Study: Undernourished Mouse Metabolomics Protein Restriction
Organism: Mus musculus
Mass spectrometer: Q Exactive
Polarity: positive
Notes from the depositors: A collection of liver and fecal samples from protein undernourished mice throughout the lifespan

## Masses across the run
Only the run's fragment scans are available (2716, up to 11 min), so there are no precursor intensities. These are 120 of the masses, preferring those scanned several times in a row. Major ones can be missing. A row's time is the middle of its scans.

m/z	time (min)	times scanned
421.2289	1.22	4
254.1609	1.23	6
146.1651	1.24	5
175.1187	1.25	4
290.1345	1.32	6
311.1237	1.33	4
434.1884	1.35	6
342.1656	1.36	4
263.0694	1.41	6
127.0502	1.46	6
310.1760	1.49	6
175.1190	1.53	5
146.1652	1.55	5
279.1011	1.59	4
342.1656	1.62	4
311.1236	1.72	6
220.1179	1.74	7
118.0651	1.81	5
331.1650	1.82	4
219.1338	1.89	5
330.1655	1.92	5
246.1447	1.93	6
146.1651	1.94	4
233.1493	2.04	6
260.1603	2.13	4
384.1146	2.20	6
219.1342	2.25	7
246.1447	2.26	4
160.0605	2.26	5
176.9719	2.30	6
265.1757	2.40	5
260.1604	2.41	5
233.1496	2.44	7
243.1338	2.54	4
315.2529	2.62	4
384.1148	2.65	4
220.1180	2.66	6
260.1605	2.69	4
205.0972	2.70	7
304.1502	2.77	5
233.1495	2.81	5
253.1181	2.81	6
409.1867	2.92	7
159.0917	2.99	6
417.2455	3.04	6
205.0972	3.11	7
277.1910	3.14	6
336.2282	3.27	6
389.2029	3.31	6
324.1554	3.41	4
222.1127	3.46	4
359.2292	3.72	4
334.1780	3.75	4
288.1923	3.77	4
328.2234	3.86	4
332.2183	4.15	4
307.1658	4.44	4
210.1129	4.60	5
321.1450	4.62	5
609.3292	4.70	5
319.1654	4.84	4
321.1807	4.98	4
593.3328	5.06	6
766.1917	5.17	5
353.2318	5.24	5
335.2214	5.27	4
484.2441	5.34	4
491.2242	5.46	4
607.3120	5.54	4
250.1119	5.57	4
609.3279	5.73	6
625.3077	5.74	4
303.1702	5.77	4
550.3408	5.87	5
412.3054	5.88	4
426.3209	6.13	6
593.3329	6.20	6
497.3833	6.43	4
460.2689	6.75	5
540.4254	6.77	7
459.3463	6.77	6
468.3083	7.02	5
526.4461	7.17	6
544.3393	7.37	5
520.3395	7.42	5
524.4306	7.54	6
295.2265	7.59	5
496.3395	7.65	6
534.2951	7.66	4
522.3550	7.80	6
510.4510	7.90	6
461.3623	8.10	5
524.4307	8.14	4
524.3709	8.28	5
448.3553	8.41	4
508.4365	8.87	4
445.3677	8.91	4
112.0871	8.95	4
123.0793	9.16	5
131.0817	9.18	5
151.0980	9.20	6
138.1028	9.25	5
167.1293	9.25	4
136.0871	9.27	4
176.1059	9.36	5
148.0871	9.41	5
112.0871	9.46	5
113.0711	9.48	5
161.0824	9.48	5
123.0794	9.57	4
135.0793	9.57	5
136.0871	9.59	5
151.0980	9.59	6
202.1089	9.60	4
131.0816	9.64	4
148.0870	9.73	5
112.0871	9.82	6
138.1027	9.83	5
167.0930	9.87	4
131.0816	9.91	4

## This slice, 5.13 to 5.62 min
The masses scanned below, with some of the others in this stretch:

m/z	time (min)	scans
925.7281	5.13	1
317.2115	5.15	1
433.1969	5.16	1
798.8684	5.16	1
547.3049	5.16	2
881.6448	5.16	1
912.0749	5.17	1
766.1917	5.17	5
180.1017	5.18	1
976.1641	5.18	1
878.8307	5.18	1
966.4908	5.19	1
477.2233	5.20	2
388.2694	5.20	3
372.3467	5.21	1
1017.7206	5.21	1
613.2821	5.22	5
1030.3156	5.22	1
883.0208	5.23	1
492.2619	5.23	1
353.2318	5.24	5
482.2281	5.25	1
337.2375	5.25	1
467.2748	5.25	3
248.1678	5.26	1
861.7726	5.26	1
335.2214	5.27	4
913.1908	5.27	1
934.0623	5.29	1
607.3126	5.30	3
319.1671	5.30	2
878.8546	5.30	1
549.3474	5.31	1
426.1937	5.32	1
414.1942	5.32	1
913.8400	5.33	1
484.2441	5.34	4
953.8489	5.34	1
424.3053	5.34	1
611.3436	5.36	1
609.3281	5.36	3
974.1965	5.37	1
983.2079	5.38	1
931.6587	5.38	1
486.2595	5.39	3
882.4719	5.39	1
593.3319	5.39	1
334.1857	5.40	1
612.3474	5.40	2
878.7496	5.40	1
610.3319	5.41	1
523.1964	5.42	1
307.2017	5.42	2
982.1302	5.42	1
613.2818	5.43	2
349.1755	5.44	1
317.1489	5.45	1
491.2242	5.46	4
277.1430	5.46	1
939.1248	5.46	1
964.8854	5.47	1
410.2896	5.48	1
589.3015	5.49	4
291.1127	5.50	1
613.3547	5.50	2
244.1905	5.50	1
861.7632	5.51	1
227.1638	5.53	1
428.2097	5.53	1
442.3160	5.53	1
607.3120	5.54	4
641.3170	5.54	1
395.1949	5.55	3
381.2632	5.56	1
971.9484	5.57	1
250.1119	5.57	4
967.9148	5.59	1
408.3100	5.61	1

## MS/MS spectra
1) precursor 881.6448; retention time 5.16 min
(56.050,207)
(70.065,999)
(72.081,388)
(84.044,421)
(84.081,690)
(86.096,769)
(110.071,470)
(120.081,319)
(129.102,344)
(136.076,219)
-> By mass alone: 136.076 C8H10NO+, 129.102 C6H13N2O+, 120.081 C8H10N+, 110.071 C5H8N3+, 86.096 C5H12N+, 84.081 C5H10N+, 84.044 C4H6NO+, 72.081 C4H10N+, 70.065 C4H8N+, 56.050 C3H6N+. Possible markers: 136.076 (tyrosine immonium), 120.081 (phenylalanine immonium), 110.071 (histidine immonium).

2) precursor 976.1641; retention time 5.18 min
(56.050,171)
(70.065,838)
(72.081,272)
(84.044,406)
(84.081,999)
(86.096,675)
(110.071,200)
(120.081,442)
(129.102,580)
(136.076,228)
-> By mass alone: 136.076 C8H10NO+, 129.102 C6H13N2O+, 120.081 C8H10N+, 110.071 C5H8N3+, 86.096 C5H12N+, 84.081 C5H10N+, 84.044 C4H6NO+, 72.081 C4H10N+, 70.065 C4H8N+, 56.050 C3H6N+. Possible markers: 136.076 (tyrosine immonium), 120.081 (phenylalanine immonium), 110.071 (histidine immonium).

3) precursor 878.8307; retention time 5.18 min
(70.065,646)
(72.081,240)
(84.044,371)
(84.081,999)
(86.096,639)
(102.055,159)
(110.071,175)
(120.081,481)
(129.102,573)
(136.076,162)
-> By mass alone: 136.076 C8H10NO+, 129.102 C6H13N2O+, 120.081 C8H10N+, 110.071 C5H8N3+, 102.055 C4H8NO2+, 86.096 C5H12N+, 84.081 C5H10N+, 84.044 C4H6NO+, 72.081 C4H10N+, 70.065 C4H8N+. Possible markers: 136.076 (tyrosine immonium), 120.081 (phenylalanine immonium), 110.071 (histidine immonium).

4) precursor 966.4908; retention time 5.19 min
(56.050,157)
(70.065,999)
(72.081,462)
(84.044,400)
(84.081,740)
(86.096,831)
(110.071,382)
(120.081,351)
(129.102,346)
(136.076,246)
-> C46H80NO16S2+; most likely C23H38O8S as [2M+NH4]+. No structure assigned. Another ion of the same compound would help confirm this.
Assigned peaks: 136.076 = C8H10NO+; 120.081 = C8H10N+; 86.096 = C5H12N+; 84.081 = C5H10N+; 84.044 = C4H6NO+; 72.081 = C4H10N+; 70.065 = C4H8N+; 56.050 = C3H6N+

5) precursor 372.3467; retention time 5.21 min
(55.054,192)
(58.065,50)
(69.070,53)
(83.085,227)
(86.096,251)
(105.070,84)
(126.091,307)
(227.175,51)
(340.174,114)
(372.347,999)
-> C22H46NO3+; most likely C22H46NO3 as [M]+. No structure assigned. Class: Fatty Acyls.
Structure candidates for C22H46NO3 [M]+, most likely first: C[N+](C)(CCCCCCCCCCO)CCCCCCCCCC(=O)O (in silico): 0.17; something else: 0.83
Assigned peaks: 372.347 = C22H46NO3+ (precursor); 126.091 = C7H12NO+; 105.070 = C8H9+; 86.096 = C5H12N+; 83.085 = C6H11+; 69.070 = C5H9+; 58.065 = C3H8N+; 55.054 = C4H7+

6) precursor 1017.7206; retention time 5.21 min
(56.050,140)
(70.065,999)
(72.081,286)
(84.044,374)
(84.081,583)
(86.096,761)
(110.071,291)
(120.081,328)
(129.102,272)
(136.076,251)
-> By mass alone: 136.076 C8H10NO+, 129.102 C6H13N2O+, 120.081 C8H10N+, 110.071 C5H8N3+, 86.096 C5H12N+, 84.081 C5H10N+, 84.044 C4H6NO+, 72.081 C4H10N+, 70.065 C4H8N+, 56.050 C3H6N+. Possible markers: 136.076 (tyrosine immonium), 120.081 (phenylalanine immonium), 110.071 (histidine immonium).

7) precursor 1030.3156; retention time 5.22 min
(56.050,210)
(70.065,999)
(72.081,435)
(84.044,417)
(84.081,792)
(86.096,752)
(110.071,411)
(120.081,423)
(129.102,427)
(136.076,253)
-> By mass alone: 136.076 C8H10NO+, 129.102 C6H13N2O+, 120.081 C8H10N+, 110.071 C5H8N3+, 86.096 C5H12N+, 84.081 C5H10N+, 84.044 C4H6NO+, 72.081 C4H10N+, 70.065 C4H8N+, 56.050 C3H6N+. Possible markers: 136.076 (tyrosine immonium), 120.081 (phenylalanine immonium), 110.071 (histidine immonium).

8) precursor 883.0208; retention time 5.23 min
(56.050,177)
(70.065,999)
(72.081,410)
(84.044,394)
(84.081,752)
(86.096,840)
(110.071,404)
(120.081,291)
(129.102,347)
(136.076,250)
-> By mass alone: 136.076 C8H10NO+, 129.102 C6H13N2O+, 120.081 C8H10N+, 110.071 C5H8N3+, 86.096 C5H12N+, 84.081 C5H10N+, 84.044 C4H6NO+, 72.081 C4H10N+, 70.065 C4H8N+, 56.050 C3H6N+. Possible markers: 136.076 (tyrosine immonium), 120.081 (phenylalanine immonium), 110.071 (histidine immonium).

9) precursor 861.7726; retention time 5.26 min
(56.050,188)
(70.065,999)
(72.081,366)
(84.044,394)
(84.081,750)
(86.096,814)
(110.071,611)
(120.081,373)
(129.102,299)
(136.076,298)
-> By mass alone: 136.076 C8H10NO+, 120.081 C8H10N+, 110.071 C5H8N3+, 86.096 C5H12N+, 84.081 C5H10N+, 84.044 C4H6NO+, 72.081 C4H10N+, 70.065 C4H8N+, 56.050 C3H6N+. Possible markers: 136.076 (tyrosine immonium), 120.081 (phenylalanine immonium), 110.071 (histidine immonium).

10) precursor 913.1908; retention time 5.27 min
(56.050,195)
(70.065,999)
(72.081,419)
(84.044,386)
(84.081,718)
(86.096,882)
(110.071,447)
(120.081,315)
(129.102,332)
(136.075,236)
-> By mass alone: 136.075 C8H10NO+, 129.102 C6H13N2O+, 120.081 C8H10N+, 110.071 C5H8N3+, 86.096 C5H12N+, 84.081 C5H10N+, 84.044 C4H6NO+, 72.081 C4H10N+, 70.065 C4H8N+, 56.050 C3H6N+. Possible markers: 136.075 (tyrosine immonium), 120.081 (phenylalanine immonium), 110.071 (histidine immonium).

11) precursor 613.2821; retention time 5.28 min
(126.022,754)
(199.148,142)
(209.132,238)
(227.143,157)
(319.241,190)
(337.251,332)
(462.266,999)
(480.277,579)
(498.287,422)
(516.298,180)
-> Ion formula C26H49N2O10S2+; adduct and structure open. Class: Steroids and steroid derivatives.
Assigned peaks: 516.298 = C26H46NO7S+ (H3NO3S lost); 227.143 = C16H19O+; 199.148 = C15H19+; 126.022 = C2H8NO3S+

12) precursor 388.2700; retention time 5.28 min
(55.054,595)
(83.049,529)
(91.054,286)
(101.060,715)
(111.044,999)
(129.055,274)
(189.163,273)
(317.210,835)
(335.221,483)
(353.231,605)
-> Tentatively 6-keto-PGF1a, CCCCCC(O)C=CC1C(O)CC(O)C1CC(=O)CCCCC(=O)O (C20H34O6, [M+NH4]+). Class: Fatty Acyls.
Structure candidates for C20H34O6 [M+NH4]+, most likely first: 6-keto-PGF1a, CCCCCC(O)C=CC1C(O)CC(O)C1CC(=O)CCCCC(=O)O: 0.60; CCCCCC(O)C=CC1C(O)CC2OC(C(O)CCCC(=O)O)CC21: 0.05; CCCCCC=CCC(O)C=CC(O)C1CC(O)C(CCCC(=O)O)O1: 0.04; something else: 0.31
Assigned peaks: 353.231 = C20H33O5+ (H2O + NH3 lost); 335.221 = C20H31O4+ (2 H2O + NH3 lost); 317.210 = C20H29O3+; 189.163 = C14H21+; 129.055 = C6H9O3+; 111.044 = C6H7O2+; 101.060 = C5H9O2+; 91.054 = C7H7+; 83.049 = C5H7O+; 55.054 = C4H7+

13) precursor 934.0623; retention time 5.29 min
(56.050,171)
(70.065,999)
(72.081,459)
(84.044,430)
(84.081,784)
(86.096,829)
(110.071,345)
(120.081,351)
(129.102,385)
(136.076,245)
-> By mass alone: 136.076 C8H10NO+, 129.102 C6H13N2O+, 120.081 C8H10N+, 110.071 C5H8N3+, 86.096 C5H12N+, 84.081 C5H10N+, 84.044 C4H6NO+, 72.081 C4H10N+, 70.065 C4H8N+, 56.050 C3H6N+. Possible markers: 136.076 (tyrosine immonium), 120.081 (phenylalanine immonium), 110.071 (histidine immonium).

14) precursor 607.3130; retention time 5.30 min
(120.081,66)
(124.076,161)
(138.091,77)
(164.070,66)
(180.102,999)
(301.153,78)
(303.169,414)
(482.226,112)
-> C33H43N4O7+; most likely C33H42N4O7 as [M+H]+. No structure assigned. Class: Tetrapyrroles and derivatives.
Assigned peaks: 482.226 = C26H32N3O6+ (C7H11NO lost); 303.169 = C17H23N2O3+; 301.153 = C17H21N2O3+; 180.102 = C10H14NO2+; 164.070 = C9H10NO2+; 138.091 = C8H12NO+; 124.076 = C7H10NO+; 120.081 = C8H10N+

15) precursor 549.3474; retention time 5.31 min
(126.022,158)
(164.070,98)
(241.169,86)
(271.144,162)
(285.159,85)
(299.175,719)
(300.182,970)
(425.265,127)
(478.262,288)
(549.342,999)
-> Unknown.

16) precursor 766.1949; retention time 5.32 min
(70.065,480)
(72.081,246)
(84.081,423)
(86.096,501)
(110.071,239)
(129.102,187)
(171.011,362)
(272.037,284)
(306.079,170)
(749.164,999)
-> [M+NH4]+ of C37H36N2O9S3; a weak lead is Acid Blue 9, CCN(Cc1cccc(S(=O)(=O)O)c1)c1ccc(C(=C2C=CC(=[N+](CC)Cc3cccc(S(=O)(=O)[O-])c3)C=C2)c2ccccc2S(=O)(=O)O)cc1 or something close to it. A better scan would help confirm this.
Structure candidates for C37H36N2O9S3 [M+NH4]+, most likely first: Acid Blue 9, CCN(Cc1cccc(S(=O)(=O)O)c1)c1ccc(C(=C2C=CC(=[N+](CC)Cc3cccc(S(=O)(=O)[O-])c3)C=C2)c2ccccc2S(=O)(=O)O)cc1: 0.27; C.I. Acid Green 5, CCN(Cc1cccc(S(=O)(=O)O)c1)c1ccc(C(=C2C=CC(=[N+](CC)Cc3cccc(S(=O)(=O)[O-])c3)C=C2)c2ccc(S(=O)(=O)O)cc2)cc1: 0.04; CCN(Cc1ccccc1S(=O)(=O)O)c1ccc(C(=C2C=CC(=[N+](CC)Cc3ccccc3S(=O)(=O)O)C=C2)c2ccccc2S(=O)(=O)[O-])cc1: 0.03; something else: 0.66
Assigned peaks: 749.164 = C37H37N2O9S3+ (NH3 lost); 171.011 = C7H7O3S+; 129.102 = C6H13N2O+; 110.071 = C5H8N3+; 86.096 = C5H12N+; 84.081 = C5H10N+; 72.081 = C4H10N+; 70.065 = C4H8N+

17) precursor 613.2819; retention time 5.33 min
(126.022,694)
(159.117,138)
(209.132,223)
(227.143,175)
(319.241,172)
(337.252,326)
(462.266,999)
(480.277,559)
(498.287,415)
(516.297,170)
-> [M+NH4]+ of C26H45NO10S2; a weak lead is 3-Sulfocholyltaurine, CC(CCC(=O)NCCS(=O)(=O)O)C1CCC2C3C(O)CC4CC(OS(=O)(=O)O)CCC4(C)C3CC(O)C12C or something close to it. Class: Steroids and steroid derivatives.
Structure candidates for C26H45NO10S2 [M+NH4]+, most likely first: 3-Sulfocholyltaurine, CC(CCC(=O)NCCS(=O)(=O)O)C1CCC2C3C(O)CC4CC(OS(=O)(=O)O)CCC4(C)C3CC(O)C12C: 0.26; CC(CCC(=O)NCCS(=O)(=O)O)C1CCC2C3C(OS(=O)(=O)O)CC4CC(O)CCC4(C)C3CC(O)C12C: 0.16; something else: 0.58
Assigned peaks: 516.297 = C26H46NO7S+ (H3NO3S lost); 227.143 = C16H19O+; 159.117 = C12H15+; 126.022 = C2H8NO3S+

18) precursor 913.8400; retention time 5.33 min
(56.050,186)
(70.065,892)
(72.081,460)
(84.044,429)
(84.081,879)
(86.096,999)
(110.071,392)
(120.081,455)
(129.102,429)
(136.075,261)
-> By mass alone: 136.075 C8H10NO+, 129.102 C6H13N2O+, 120.081 C8H10N+, 110.071 C5H8N3+, 86.096 C5H12N+, 84.081 C5H10N+, 84.044 C4H6NO+, 72.081 C4H10N+, 70.065 C4H8N+, 56.050 C3H6N+. Possible markers: 136.075 (tyrosine immonium), 120.081 (phenylalanine immonium), 110.071 (histidine immonium).

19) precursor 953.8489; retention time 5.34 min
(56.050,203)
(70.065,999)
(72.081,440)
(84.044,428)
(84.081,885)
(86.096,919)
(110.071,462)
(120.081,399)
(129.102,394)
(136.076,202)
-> By mass alone: 136.076 C8H10NO+, 129.102 C6H13N2O+, 120.081 C8H10N+, 110.071 C5H8N3+, 86.096 C5H12N+, 84.081 C5H10N+, 84.044 C4H6NO+, 72.081 C4H10N+, 70.065 C4H8N+, 56.050 C3H6N+. Possible markers: 136.076 (tyrosine immonium), 120.081 (phenylalanine immonium), 110.071 (histidine immonium).

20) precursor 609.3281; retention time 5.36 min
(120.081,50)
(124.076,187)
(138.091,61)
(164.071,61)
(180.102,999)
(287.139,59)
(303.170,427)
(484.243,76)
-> C33H45N4O7+; most likely C33H44N4O7 as [M+H]+. No structure assigned. Class: Tetrapyrroles and derivatives.
Assigned peaks: 484.243 = C26H34N3O6+ (C7H11NO lost); 303.170 = C17H23N2O3+; 287.139 = C16H19N2O3+; 180.102 = C10H14NO2+; 164.071 = C9H10NO2+; 138.091 = C8H12NO+; 124.076 = C7H10NO+; 120.081 = C8H10N+

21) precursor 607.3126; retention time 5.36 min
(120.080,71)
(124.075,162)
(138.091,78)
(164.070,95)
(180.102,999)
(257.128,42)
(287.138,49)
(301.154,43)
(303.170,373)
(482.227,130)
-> C33H43N4O7+; most likely C33H42N4O7 as [M+H]+. No structure assigned. Class: Tetrapyrroles and derivatives.
Assigned peaks: 482.227 = C26H32N3O6+ (C7H11NO lost); 303.170 = C17H23N2O3+; 301.154 = C17H21N2O3+; 287.138 = C16H19N2O3+; 257.128 = C15H17N2O2+; 180.102 = C10H14NO2+; 164.070 = C9H10NO2+; 138.091 = C8H12NO+; 124.075 = C7H10NO+; 120.080 = C8H10N+

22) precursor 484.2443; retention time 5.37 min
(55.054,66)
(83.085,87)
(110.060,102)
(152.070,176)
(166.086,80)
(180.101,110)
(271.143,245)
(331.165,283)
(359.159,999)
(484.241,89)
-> C26H34N3O6+; most likely C26H33N3O6 as [M+H]+. No structure assigned. Class: Tetrapyrroles and derivatives.
Assigned peaks: 484.241 = C26H34N3O6+ (precursor); 359.159 = C19H23N2O5+ (C7H11NO lost); 331.165 = C18H23N2O4+ (C8H11NO2 lost); 271.143 = C16H19N2O2+; 180.101 = C10H14NO2+; 166.086 = C9H12NO2+; 152.070 = C8H10NO2+; 110.060 = C6H8NO+; 83.085 = C6H11+; 55.054 = C4H7+

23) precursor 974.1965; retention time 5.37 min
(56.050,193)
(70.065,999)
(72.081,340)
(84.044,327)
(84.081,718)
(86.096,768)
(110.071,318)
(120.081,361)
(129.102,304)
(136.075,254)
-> By mass alone: 136.075 C8H10NO+, 129.102 C6H13N2O+, 120.081 C8H10N+, 110.071 C5H8N3+, 86.096 C5H12N+, 84.081 C5H10N+, 84.044 C4H6NO+, 72.081 C4H10N+, 70.065 C4H8N+, 56.050 C3H6N+. Possible markers: 136.075 (tyrosine immonium), 120.081 (phenylalanine immonium), 110.071 (histidine immonium).

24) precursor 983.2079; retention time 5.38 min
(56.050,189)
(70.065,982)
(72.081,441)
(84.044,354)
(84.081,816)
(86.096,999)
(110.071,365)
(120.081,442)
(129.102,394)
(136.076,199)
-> By mass alone: 136.076 C8H10NO+, 129.102 C6H13N2O+, 120.081 C8H10N+, 110.071 C5H8N3+, 86.096 C5H12N+, 84.081 C5H10N+, 84.044 C4H6NO+, 72.081 C4H10N+, 70.065 C4H8N+, 56.050 C3H6N+. Possible markers: 136.076 (tyrosine immonium), 120.081 (phenylalanine immonium), 110.071 (histidine immonium).

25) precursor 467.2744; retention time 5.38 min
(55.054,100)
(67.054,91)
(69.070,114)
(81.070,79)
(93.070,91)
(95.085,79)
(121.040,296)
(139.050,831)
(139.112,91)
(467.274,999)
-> Tentative formulas, best first: C24H39N2O7+ 0.84. Under C24H39N2O7+: assigned product ions: 139.112 C9H15O+, 139.050 C6H7N2O2+, 121.040 C6H5N2O+, 95.085 C7H11+, 93.070 C7H9+, 81.070 C6H9+, 69.070 C5H9+, 67.054 C5H7+, 55.054 C4H7+.

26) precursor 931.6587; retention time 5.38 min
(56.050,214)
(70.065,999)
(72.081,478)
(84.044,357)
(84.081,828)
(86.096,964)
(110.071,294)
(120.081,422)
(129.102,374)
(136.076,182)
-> By mass alone: 136.076 C8H10NO+, 129.102 C6H13N2O+, 120.081 C8H10N+, 110.071 C5H8N3+, 86.096 C5H12N+, 84.081 C5H10N+, 84.044 C4H6NO+, 72.081 C4H10N+, 70.065 C4H8N+, 56.050 C3H6N+. Possible markers: 136.076 (tyrosine immonium), 120.081 (phenylalanine immonium), 110.071 (histidine immonium).

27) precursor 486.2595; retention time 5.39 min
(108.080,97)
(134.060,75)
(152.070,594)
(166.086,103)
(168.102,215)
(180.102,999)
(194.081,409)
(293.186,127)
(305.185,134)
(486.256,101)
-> C26H36N3O6+; most likely C26H35N3O6 as [M+H]+. No structure assigned.
Structure candidates for C26H35N3O6 [M+H]+, most likely first: CCC1C(=O)NC(Cc2[nH]c(Cc3[nH]c(C=O)c(C)c3CCC(=O)O)c(CCC(=O)O)c2C)C1C (in silico): 0.12; something else: 0.88
Assigned peaks: 486.256 = C26H36N3O6+ (precursor); 305.185 = C17H25N2O3+ (C9H11NO3 lost); 293.186 = C16H25N2O3+ (C10H11NO3 lost); 194.081 = C10H12NO3+; 180.102 = C10H14NO2+; 168.102 = C9H14NO2+; 166.086 = C9H12NO2+; 152.070 = C8H10NO2+; 134.060 = C8H8NO+; 108.080 = C7H10N+

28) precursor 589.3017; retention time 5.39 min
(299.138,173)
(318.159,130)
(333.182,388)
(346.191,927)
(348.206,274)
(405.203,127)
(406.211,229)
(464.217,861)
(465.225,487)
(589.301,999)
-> C33H41N4O6+; most likely C33H40N4O6 as [M+H]+. No structure assigned. Class: Tetrapyrroles and derivatives.
Structure candidates for C33H40N4O6 [M+H]+, most likely first: CC=C1C(=CC2=NC(=Cc3[nH]c(CC4NC(=O)C(CC)=C4C)c(C)c3CCC(=O)O)C(CCC(=O)O)=C2C)NC(=O)C1C (in silico): 0.10; something else: 0.90
Assigned peaks: 589.301 = C33H41N4O6+ (precursor); 464.217 = C26H30N3O5+ (C7H11NO lost); 406.211 = C24H28N3O3+ (C9H13NO3 lost); 348.206 = C22H26N3O+; 346.191 = C22H24N3O+; 333.182 = C21H23N3O+•; 318.159 = C20H20N3O+; 299.138 = C17H19N2O3+

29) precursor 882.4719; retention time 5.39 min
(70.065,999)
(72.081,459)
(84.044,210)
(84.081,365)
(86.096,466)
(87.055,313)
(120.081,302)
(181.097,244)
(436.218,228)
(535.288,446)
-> By mass alone: 120.081 C8H10N+, 87.055 C3H7N2O+, 86.096 C5H12N+, 84.081 C5H10N+, 84.044 C4H6NO+, 72.081 C4H10N+, 70.065 C4H8N+. Possible markers: 120.081 (phenylalanine immonium), 86.096 (leucine or isoleucine immonium), 84.081 (lysine or pipecolate immonium).

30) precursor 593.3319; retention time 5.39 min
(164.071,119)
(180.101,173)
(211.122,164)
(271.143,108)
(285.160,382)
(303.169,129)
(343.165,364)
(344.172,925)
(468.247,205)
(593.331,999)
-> C33H45N4O6+; most likely C33H44N4O6 as [M+H]+. No structure assigned. Class: Tetrapyrroles and derivatives.
Structure candidates for C33H44N4O6 [M+H]+, most likely first: CCC1=C(C)C(CC2=NC(=Cc3[nH]c(CC4NC(=O)C(C)C4CC)c(C)c3CCC(=O)O)C(CCC(=O)O)=C2C)NC1=O (in silico): 0.17; something else: 0.83
Assigned peaks: 593.331 = C33H45N4O6+ (precursor); 468.247 = C26H34N3O5+ (C7H11NO lost); 344.172 = C19H24N2O4+•; 343.165 = C19H23N2O4+; 303.169 = C17H23N2O3+; 285.160 = C17H21N2O2+; 271.143 = C16H19N2O2+; 211.122 = C14H15N2+; 180.101 = C10H14NO2+; 164.071 = C9H10NO2+

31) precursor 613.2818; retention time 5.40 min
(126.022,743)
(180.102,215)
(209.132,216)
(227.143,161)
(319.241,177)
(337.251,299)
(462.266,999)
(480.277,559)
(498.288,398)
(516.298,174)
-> Ion formula C26H49N2O10S2+; adduct and structure open.
Assigned peaks: 516.298 = C26H46NO7S+ (H3NO3S lost); 227.143 = C16H19O+; 180.102 = C10H14NO2+; 126.022 = C2H8NO3S+

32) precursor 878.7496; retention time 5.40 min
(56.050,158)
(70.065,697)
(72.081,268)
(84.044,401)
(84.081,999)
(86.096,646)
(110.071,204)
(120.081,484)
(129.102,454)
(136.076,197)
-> By mass alone: 136.076 C8H10NO+, 129.102 C6H13N2O+, 120.081 C8H10N+, 110.071 C5H8N3+, 86.096 C5H12N+, 84.081 C5H10N+, 84.044 C4H6NO+, 72.081 C4H10N+, 70.065 C4H8N+, 56.050 C3H6N+. Possible markers: 136.076 (tyrosine immonium), 120.081 (phenylalanine immonium), 110.071 (histidine immonium).

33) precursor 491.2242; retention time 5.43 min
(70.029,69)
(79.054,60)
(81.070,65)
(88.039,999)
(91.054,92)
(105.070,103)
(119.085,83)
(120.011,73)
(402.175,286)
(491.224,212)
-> C22H39N2O6S2+; most likely C22H38N2O6S2 as [M+H]+. No structure assigned.
Assigned peaks: 491.224 = C22H39N2O6S2+ (precursor); 402.175 = C19H32NO4S2+ (C3H7NO2 lost); 120.011 = C3H6NO2S+; 119.085 = C9H11+; 105.070 = C8H9+; 91.054 = C7H7+; 88.039 = C3H6NO2+; 81.070 = C6H9+; 79.054 = C6H7+; 70.029 = C3H4NO+

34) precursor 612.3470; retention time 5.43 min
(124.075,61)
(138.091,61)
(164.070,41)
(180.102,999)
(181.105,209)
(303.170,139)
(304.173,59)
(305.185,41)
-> Ion formula probably C33H47N4O7+. What was isolated is the M+1 isotope of that ion.

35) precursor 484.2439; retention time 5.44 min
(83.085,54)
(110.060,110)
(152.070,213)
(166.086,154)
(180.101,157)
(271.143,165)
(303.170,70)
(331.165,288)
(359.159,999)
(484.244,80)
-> C26H34N3O6+; most likely C26H33N3O6 as [M+H]+. No structure assigned. Class: Tetrapyrroles and derivatives.
Assigned peaks: 484.244 = C26H34N3O6+ (precursor); 359.159 = C19H23N2O5+ (C7H11NO lost); 331.165 = C18H23N2O4+ (C8H11NO2 lost); 303.170 = C17H23N2O3+ (C9H11NO3 lost); 271.143 = C16H19N2O2+; 180.101 = C10H14NO2+; 166.086 = C9H12NO2+; 152.070 = C8H10NO2+; 110.060 = C6H8NO+; 83.085 = C6H11+

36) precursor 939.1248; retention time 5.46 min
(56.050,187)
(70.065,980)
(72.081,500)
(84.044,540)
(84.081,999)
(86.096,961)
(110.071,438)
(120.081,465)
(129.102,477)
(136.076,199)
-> By mass alone: 136.076 C8H10NO+, 120.081 C8H10N+, 110.071 C5H8N3+, 86.096 C5H12N+, 84.081 C5H10N+, 84.044 C4H6NO+, 72.081 C4H10N+, 70.065 C4H8N+, 56.050 C3H6N+. Possible markers: 136.076 (tyrosine immonium), 120.081 (phenylalanine immonium), 110.071 (histidine immonium).

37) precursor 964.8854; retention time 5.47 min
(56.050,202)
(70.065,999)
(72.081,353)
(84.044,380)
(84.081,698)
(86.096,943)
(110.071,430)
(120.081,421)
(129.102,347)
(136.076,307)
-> By mass alone: 136.076 C8H10NO+, 129.102 C6H13N2O+, 120.081 C8H10N+, 110.071 C5H8N3+, 86.096 C5H12N+, 84.081 C5H10N+, 84.044 C4H6NO+, 72.081 C4H10N+, 70.065 C4H8N+, 56.050 C3H6N+. Possible markers: 136.076 (tyrosine immonium), 120.081 (phenylalanine immonium), 110.071 (histidine immonium).

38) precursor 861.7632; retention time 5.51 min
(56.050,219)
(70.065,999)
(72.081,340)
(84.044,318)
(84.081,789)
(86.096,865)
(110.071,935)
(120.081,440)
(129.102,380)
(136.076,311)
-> By mass alone: 136.076 C8H10NO+, 120.081 C8H10N+, 110.071 C5H8N3+, 86.096 C5H12N+, 84.081 C5H10N+, 84.044 C4H6NO+, 72.081 C4H10N+, 70.065 C4H8N+, 56.050 C3H6N+. Possible markers: 136.076 (tyrosine immonium), 120.081 (phenylalanine immonium), 110.071 (histidine immonium).

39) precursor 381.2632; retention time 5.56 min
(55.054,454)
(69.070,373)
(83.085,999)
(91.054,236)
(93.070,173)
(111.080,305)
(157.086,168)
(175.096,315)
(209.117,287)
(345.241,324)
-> Ion formula C22H37O5+; adduct and structure open. Class: Fatty Acyls.
Assigned peaks: 345.241 = C22H33O3+ (2 H2O lost); 209.117 = C12H17O3+ (C10H20O2 lost); 175.096 = C8H15O4+; 157.086 = C8H13O3+; 111.080 = C7H11O+; 93.070 = C7H9+; 91.054 = C7H7+; 83.085 = C6H11+; 69.070 = C5H9+; 55.054 = C4H7+

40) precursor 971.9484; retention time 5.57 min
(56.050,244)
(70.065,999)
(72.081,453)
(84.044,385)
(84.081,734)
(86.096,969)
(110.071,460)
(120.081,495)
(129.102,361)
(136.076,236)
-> By mass alone: 136.076 C8H10NO+, 129.102 C6H13N2O+, 120.081 C8H10N+, 110.071 C5H8N3+, 86.096 C5H12N+, 84.081 C5H10N+, 84.044 C4H6NO+, 72.081 C4H10N+, 70.065 C4H8N+, 56.050 C3H6N+. Possible markers: 136.076 (tyrosine immonium), 120.081 (phenylalanine immonium), 110.071 (histidine immonium).

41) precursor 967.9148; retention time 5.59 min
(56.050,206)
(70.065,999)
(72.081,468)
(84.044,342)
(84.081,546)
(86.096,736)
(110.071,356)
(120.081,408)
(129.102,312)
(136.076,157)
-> By mass alone: 136.076 C8H10NO+, 129.102 C6H13N2O+, 120.081 C8H10N+, 110.071 C5H8N3+, 86.096 C5H12N+, 84.081 C5H10N+, 84.044 C4H6NO+, 72.081 C4H10N+, 70.065 C4H8N+, 56.050 C3H6N+. Possible markers: 136.076 (tyrosine immonium), 120.081 (phenylalanine immonium), 110.071 (histidine immonium).

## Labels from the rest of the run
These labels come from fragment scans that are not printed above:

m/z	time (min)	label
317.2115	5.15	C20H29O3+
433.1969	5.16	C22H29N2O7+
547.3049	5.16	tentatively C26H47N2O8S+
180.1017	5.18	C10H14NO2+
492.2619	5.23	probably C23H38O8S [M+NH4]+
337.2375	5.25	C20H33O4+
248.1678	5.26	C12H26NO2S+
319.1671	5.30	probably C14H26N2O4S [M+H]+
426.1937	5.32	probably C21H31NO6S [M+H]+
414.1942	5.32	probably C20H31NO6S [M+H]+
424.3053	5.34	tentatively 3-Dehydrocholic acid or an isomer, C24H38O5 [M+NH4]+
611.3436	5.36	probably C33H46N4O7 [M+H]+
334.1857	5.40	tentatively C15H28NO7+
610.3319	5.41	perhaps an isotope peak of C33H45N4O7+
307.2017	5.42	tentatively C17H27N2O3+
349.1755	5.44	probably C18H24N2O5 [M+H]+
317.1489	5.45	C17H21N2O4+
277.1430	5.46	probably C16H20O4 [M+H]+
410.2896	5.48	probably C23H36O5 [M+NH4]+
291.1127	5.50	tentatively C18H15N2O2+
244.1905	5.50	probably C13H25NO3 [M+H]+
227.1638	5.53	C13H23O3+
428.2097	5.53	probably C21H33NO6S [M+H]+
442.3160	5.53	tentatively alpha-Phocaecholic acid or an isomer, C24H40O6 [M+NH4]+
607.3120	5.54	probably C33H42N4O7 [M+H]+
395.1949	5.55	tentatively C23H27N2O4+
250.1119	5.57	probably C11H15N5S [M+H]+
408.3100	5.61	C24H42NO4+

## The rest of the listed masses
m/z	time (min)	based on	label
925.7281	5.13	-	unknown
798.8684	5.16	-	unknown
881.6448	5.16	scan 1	unknown
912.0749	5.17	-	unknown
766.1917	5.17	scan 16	tentatively Acid Blue 9 or an isomer, C37H36N2O9S3 [M+NH4]+, usually a lab contaminant
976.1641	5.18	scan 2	unknown
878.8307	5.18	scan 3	unknown
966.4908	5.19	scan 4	probably C23H38O8S [2M+NH4]+
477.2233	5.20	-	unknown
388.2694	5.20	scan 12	tentatively 6-keto-PGF1a, C20H34O6 [M+NH4]+
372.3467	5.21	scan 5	probably C22H46NO3 [M]+
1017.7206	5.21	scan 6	unknown
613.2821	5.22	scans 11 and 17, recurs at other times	tentatively 3-Sulfocholyltaurine or an isomer, C26H45NO10S2 [M+NH4]+ (perhaps background, or a peak's tail)
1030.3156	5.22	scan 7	unknown
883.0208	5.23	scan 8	unknown
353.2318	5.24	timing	probably [M+H-H2O]+ of the molecule that gives 388.2694 (tentatively 6-keto-PGF1a)
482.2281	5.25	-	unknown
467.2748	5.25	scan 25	unknown
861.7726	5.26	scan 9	unknown
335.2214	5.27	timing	probably [M+H-2H2O]+ of the molecule that gives 388.2694 (tentatively 6-keto-PGF1a)
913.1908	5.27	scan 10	unknown
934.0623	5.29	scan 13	unknown
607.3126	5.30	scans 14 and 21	probably C33H42N4O7 [M+H]+
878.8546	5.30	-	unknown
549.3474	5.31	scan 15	unknown
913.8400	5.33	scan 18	unknown
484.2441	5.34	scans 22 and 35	probably C26H33N3O6 [M+H]+
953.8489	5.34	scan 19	unknown
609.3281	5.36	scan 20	probably C33H44N4O7 [M+H]+
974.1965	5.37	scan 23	unknown
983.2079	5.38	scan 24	unknown
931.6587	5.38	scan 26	unknown
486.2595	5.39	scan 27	probably C26H35N3O6 [M+H]+
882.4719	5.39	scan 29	unknown
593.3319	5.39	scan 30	probably C33H44N4O6 [M+H]+
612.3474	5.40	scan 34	perhaps an isotope peak of C33H47N4O7+
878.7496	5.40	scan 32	unknown
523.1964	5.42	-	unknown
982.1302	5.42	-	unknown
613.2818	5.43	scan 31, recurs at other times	C26H49N2O10S2+ (perhaps background, or a peak's tail)
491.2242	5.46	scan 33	probably C22H38N2O6S2 [M+H]+
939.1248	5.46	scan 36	unknown
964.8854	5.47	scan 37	unknown
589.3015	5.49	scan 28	probably C33H40N4O6 [M+H]+
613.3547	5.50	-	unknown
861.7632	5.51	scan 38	unknown
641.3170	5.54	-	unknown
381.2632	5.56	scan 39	C22H37O5+
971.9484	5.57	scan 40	unknown
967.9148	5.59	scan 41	unknown

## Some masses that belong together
- At 5.20 min, 3 masses probably come from one molecule, tentatively 6-keto-PGF1a (C20H34O6): 388.2694 [M+NH4]+, 353.2318 [M+H-H2O]+ and 335.2214 [M+H-2H2O]+.